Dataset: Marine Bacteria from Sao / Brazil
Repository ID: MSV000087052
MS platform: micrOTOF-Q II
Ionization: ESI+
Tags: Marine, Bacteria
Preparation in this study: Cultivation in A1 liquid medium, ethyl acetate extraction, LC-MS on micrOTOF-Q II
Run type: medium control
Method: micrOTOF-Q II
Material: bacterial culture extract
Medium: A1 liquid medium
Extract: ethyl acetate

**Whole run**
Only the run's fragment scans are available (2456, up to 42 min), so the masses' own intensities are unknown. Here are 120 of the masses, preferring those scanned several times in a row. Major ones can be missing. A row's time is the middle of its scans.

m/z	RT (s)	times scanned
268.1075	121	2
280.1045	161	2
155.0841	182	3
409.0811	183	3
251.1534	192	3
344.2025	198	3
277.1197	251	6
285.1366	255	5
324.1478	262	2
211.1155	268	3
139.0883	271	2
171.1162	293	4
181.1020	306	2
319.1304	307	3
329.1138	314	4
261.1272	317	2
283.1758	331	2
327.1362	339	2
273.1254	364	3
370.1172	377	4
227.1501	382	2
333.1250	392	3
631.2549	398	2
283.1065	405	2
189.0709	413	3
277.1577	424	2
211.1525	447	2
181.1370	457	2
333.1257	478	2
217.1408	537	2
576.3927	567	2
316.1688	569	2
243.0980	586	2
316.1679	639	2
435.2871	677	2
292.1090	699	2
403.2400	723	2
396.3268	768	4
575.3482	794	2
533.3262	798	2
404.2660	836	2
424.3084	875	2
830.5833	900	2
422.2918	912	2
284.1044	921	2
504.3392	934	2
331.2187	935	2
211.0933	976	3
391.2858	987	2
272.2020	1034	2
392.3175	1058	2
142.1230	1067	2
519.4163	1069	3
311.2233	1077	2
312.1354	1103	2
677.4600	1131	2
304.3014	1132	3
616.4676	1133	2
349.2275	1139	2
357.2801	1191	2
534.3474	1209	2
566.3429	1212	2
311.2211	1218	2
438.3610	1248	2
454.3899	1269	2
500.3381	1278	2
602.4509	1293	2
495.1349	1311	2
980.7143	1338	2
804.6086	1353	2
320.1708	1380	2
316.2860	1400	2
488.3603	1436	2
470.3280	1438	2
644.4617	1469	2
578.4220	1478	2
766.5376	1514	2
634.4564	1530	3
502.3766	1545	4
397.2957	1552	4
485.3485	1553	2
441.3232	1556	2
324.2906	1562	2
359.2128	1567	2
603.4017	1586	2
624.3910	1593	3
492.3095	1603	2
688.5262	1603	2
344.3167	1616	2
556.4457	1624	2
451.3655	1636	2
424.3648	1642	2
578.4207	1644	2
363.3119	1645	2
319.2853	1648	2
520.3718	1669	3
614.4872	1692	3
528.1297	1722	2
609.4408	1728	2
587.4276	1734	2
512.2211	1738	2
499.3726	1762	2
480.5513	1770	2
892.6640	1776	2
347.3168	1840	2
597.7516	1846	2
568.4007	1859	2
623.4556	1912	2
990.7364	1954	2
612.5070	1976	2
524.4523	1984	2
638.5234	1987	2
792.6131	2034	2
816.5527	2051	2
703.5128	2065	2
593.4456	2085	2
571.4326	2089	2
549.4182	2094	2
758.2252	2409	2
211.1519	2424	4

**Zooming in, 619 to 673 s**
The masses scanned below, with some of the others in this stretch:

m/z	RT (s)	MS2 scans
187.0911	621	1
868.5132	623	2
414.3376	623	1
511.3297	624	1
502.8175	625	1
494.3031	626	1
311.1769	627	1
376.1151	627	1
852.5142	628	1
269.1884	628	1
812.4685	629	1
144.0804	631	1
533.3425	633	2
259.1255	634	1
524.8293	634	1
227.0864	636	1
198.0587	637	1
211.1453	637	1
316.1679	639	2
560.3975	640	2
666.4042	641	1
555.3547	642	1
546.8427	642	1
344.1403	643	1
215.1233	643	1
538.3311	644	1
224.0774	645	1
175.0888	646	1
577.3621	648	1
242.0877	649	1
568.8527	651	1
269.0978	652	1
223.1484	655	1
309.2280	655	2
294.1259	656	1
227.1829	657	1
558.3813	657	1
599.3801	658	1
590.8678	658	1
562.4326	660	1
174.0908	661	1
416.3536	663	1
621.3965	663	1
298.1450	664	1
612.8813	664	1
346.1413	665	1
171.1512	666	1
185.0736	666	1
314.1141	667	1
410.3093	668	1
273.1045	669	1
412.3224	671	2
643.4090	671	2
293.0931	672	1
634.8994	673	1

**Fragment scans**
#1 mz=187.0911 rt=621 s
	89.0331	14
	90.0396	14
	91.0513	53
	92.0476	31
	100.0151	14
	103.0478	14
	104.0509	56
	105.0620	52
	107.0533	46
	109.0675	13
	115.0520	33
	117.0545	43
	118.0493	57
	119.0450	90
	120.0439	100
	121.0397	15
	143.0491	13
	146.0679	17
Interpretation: No confident match or formula.

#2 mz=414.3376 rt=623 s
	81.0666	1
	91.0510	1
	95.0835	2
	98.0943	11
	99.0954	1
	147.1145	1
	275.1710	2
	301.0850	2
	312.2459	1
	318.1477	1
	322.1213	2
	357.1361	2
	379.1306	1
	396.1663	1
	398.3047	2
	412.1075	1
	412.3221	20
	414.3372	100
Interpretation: Tentative composition C27H44NO2+.

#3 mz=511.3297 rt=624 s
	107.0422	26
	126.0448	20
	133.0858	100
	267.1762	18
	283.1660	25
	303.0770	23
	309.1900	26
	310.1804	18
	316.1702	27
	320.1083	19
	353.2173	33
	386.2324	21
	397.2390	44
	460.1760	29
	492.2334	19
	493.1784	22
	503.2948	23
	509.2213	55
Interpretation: Tentative composition C28H47O8+. Much of the strong signal is not assigned to this ion.

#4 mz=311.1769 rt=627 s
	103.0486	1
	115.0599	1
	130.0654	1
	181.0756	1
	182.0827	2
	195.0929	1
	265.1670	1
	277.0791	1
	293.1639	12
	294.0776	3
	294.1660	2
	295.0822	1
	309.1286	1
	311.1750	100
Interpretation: Likely formula C19H22N2O2 ([M+H]+, ion C19H23N2O2+). Estimated probability 0.93.
Peak formulas, by exact mass: m/z 311.1750 C19H23N2O2+ precursor; m/z 293.1639 C19H21N2O+; m/z 265.1670 C18H21N2+; m/z 181.0756 C12H9N2+; m/z 130.0654 C9H8N+; m/z 103.0486 C3H7N2O2+
Possible structures for C19H22N2O2 [M+H]+ (probability): O=C(O)CCCCCCCc1nccc2c1[nH]c1ccccc12 (in silico), p=17%; 9-cyclopenta[f]indazol-3-ylnonanoic acid, O=C(O)CCCCCCCCC1=NN=c2cc3c(cc21)=CC=C3, p=12%; none of these, p=71%

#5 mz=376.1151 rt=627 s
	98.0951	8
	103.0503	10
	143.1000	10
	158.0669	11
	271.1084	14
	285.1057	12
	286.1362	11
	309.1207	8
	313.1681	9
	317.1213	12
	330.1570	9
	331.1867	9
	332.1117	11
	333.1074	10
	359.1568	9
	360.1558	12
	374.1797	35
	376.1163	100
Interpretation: Neutral losses: HNCO to 333.1074. By mass alone: 98.0951 C6H12N+.

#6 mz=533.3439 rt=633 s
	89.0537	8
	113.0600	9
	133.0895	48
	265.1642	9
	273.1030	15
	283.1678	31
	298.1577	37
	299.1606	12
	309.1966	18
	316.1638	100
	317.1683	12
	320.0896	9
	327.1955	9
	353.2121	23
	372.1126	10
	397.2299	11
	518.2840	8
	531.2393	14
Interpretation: Ranked ion formulas (unconfirmed): C30H49N2O4S+ 0.09.

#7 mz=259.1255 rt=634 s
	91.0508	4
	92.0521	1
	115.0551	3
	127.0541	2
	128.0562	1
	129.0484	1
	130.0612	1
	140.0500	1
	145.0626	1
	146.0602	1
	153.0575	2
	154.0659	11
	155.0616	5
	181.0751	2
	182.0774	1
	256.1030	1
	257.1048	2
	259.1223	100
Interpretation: Neutral losses: C6H6 to 181.0751. By mass alone: 127.0541 C10H7+.

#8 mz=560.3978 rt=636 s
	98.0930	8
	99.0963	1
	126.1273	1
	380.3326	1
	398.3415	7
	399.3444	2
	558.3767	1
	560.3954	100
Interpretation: Tentative composition C33H54NO6+.

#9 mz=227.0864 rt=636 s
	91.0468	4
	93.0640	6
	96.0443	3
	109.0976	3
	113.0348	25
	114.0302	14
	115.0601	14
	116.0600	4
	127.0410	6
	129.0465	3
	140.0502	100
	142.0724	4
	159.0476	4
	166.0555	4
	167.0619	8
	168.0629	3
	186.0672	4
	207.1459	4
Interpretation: Ranked ion formulas (unconfirmed): C10H15N2O2S+ 0.23.

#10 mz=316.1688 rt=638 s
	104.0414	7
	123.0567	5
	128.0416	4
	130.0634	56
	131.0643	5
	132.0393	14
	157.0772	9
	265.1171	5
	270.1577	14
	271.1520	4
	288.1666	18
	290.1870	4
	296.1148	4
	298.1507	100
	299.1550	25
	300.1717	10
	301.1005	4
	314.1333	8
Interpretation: Likely formula C17H21N3O3 ([M+H]+, ion C17H22N3O3+). Estimated probability 0.89.
Peak formulas, by exact mass: m/z 298.1507 C17H20N3O2+; m/z 288.1666 C16H22N3O2+; m/z 270.1577 C16H20N3O+; m/z 132.0393 C3H6N3O3+; m/z 130.0634 C9H8N+
Possible structures for C17H21N3O3 [M+H]+ (probability): CC(C)CC1NC(=O)C2CC3(O)c4ccccc4NC3N2C1=O, p=9%; CC(C)CC1NC(=O)C(Cc2cn(O)c3ccccc23)NC1=O, p=7%; CC(C)CC1NC(=O)C(C(O)c2c[nH]c3ccccc23)NC1=O, p=4%; none of these, p=80%

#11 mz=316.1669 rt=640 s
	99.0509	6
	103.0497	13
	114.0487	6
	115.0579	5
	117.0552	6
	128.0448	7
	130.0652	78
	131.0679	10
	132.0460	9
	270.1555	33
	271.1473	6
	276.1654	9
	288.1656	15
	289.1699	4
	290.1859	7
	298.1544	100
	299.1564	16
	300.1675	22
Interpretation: Neutral losses: H2O to 298.1544. By mass alone: 130.0652 C9H8N+. Often a marker: 130.0652 (indole methylene); isomers are possible.

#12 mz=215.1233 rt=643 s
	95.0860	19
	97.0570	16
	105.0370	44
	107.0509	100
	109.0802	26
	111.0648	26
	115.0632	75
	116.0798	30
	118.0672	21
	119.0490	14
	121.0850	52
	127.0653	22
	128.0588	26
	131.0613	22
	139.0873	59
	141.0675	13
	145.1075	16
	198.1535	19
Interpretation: By mass alone: 139.0873 C7H11N2O+, 121.0850 C5H13O3+, 116.0798 C4H10N3O+, 111.0648 C4H7N4+, 95.0860 C7H11+.

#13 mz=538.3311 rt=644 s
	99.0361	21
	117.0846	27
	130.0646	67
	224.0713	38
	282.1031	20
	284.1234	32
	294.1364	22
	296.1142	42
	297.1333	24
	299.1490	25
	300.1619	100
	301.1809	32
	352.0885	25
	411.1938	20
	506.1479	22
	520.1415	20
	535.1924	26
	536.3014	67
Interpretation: By mass alone: 130.0646 C9H8N+. Often a marker: 130.0646 (indole methylene); isomers are possible.

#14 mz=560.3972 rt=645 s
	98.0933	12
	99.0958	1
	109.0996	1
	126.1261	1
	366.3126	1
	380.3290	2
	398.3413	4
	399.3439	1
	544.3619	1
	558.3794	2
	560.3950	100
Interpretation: Tentative composition C33H54NO6+.

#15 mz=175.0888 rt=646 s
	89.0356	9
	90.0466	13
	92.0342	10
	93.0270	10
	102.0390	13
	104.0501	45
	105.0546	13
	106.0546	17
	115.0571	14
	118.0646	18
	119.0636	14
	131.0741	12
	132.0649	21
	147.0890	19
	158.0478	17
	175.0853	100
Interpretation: No annotation.

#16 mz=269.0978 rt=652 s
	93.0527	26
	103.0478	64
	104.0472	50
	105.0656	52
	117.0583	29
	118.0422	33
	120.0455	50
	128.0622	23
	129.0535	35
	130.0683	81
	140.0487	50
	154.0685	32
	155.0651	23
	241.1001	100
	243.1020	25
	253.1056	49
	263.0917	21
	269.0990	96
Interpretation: Neutral losses: CO to 241.1001. By mass alone: 93.0527 C3H9O3+.

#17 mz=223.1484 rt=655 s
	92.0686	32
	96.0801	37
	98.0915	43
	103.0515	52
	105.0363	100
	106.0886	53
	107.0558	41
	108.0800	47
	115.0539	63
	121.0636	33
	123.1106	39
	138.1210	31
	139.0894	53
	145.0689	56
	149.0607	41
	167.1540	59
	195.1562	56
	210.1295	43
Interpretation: By mass alone: 115.0539 C9H7+.

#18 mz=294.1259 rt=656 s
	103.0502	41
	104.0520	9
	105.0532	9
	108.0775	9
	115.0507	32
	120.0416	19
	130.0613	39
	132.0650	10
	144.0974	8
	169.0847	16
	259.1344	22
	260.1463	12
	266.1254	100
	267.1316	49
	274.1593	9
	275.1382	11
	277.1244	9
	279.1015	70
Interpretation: By mass alone: 105.0532 C4H9O3+.

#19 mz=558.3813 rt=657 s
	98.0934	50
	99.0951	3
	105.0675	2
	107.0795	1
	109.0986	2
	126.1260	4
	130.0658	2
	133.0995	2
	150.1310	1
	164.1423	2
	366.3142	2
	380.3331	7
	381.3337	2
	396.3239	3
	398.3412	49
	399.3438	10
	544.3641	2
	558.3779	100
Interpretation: Likely formula C33H51NO6 ([M+H]+, ion C33H52NO6+).

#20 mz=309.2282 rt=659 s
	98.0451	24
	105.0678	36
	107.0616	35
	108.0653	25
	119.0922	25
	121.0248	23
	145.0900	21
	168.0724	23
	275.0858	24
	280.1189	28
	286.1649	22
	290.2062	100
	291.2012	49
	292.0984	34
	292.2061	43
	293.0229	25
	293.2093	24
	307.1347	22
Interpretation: By mass alone: 108.0653 C3H10NO3+.

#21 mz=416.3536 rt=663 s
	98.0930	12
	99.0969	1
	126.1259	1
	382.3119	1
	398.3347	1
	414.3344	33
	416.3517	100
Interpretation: Composition C27H46NO2+; not identified further.

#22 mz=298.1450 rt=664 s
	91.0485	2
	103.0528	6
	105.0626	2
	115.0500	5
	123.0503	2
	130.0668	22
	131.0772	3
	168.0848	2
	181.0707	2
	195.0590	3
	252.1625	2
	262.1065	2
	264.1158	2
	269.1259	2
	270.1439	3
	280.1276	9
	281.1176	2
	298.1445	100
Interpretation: Tentative composition C18H20NO3+.

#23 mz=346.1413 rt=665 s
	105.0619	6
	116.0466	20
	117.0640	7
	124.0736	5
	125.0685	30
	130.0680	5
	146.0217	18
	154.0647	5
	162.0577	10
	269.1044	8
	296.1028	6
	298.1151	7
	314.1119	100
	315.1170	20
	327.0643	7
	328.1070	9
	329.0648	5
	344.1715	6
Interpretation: Neutral losses: CH4O to 314.1119. By mass alone: 117.0640 C4H9N2O2+.

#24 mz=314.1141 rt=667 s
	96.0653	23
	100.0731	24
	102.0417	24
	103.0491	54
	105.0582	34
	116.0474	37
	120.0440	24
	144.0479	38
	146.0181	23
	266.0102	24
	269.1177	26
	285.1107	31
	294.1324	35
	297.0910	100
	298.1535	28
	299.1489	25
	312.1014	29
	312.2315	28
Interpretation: Not annotated.

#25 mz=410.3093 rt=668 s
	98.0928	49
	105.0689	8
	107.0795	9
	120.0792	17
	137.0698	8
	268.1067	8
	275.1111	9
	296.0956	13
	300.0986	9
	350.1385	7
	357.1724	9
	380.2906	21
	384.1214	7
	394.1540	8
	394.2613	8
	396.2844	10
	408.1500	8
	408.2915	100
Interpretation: By mass alone: 107.0795 C3H11N2O2+.

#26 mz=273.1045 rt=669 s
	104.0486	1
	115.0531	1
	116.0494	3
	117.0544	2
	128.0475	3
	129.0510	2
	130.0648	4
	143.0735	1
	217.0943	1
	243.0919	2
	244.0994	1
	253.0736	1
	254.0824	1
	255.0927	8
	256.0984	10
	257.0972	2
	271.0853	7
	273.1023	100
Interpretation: Ranked ion formulas (unconfirmed): C18H13N2O+ 0.76; C15H14FN2O2+ 0.21. The first would be C18H12N2O as [M+H]+. Under C18H13N2O+: assigned ions: 255.0927 C18H11N2+, 243.0919 C17H11N2+, 130.0648 C9H8N+, 128.0475 C9H6N+, 116.0494 C8H6N+, 115.0531 C9H7+, 104.0486 C7H6N+. Neutral losses: H2O to 255.0927, CH2O to 243.0919.

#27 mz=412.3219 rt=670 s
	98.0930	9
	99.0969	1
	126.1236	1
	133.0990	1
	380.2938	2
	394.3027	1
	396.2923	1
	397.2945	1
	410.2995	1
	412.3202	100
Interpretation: Composition C27H42NO2+; not identified further.

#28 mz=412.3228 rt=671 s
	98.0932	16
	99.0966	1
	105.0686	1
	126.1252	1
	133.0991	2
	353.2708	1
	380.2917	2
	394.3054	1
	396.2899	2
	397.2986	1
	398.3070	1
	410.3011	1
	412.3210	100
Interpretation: Composition C27H42NO2+; not identified further.

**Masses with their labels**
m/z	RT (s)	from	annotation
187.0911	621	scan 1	unknown
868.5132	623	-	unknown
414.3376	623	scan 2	tentatively C27H44NO2+
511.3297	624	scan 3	tentatively C28H47O8+ (the spectrum may be mixed)
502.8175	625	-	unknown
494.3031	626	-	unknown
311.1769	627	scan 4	probably C19H22N2O2 [M+H]+
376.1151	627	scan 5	unknown
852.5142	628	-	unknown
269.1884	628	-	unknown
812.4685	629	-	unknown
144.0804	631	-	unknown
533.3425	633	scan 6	unknown
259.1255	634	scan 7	unknown
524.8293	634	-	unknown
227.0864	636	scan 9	unknown
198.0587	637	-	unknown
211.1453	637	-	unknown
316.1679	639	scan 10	probably C17H21N3O3 [M+H]+
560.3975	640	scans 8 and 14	tentatively C33H54NO6+
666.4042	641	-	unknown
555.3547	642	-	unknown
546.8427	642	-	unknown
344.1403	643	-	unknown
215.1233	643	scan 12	unknown
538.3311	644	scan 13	unknown
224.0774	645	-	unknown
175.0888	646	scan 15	unknown
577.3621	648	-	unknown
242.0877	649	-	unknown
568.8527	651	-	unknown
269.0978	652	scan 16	unknown
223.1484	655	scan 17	unknown
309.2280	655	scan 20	unknown
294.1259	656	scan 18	unknown
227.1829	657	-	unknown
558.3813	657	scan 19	probably C33H51NO6 [M+H]+
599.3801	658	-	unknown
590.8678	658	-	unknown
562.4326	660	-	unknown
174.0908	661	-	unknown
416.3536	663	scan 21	probably C27H46NO2+
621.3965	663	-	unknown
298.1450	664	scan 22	tentatively C18H20NO3+
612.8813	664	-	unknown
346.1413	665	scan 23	unknown
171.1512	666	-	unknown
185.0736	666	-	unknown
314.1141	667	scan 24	unknown
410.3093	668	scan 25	unknown
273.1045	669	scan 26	unknown
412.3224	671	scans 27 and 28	probably C27H42NO2+
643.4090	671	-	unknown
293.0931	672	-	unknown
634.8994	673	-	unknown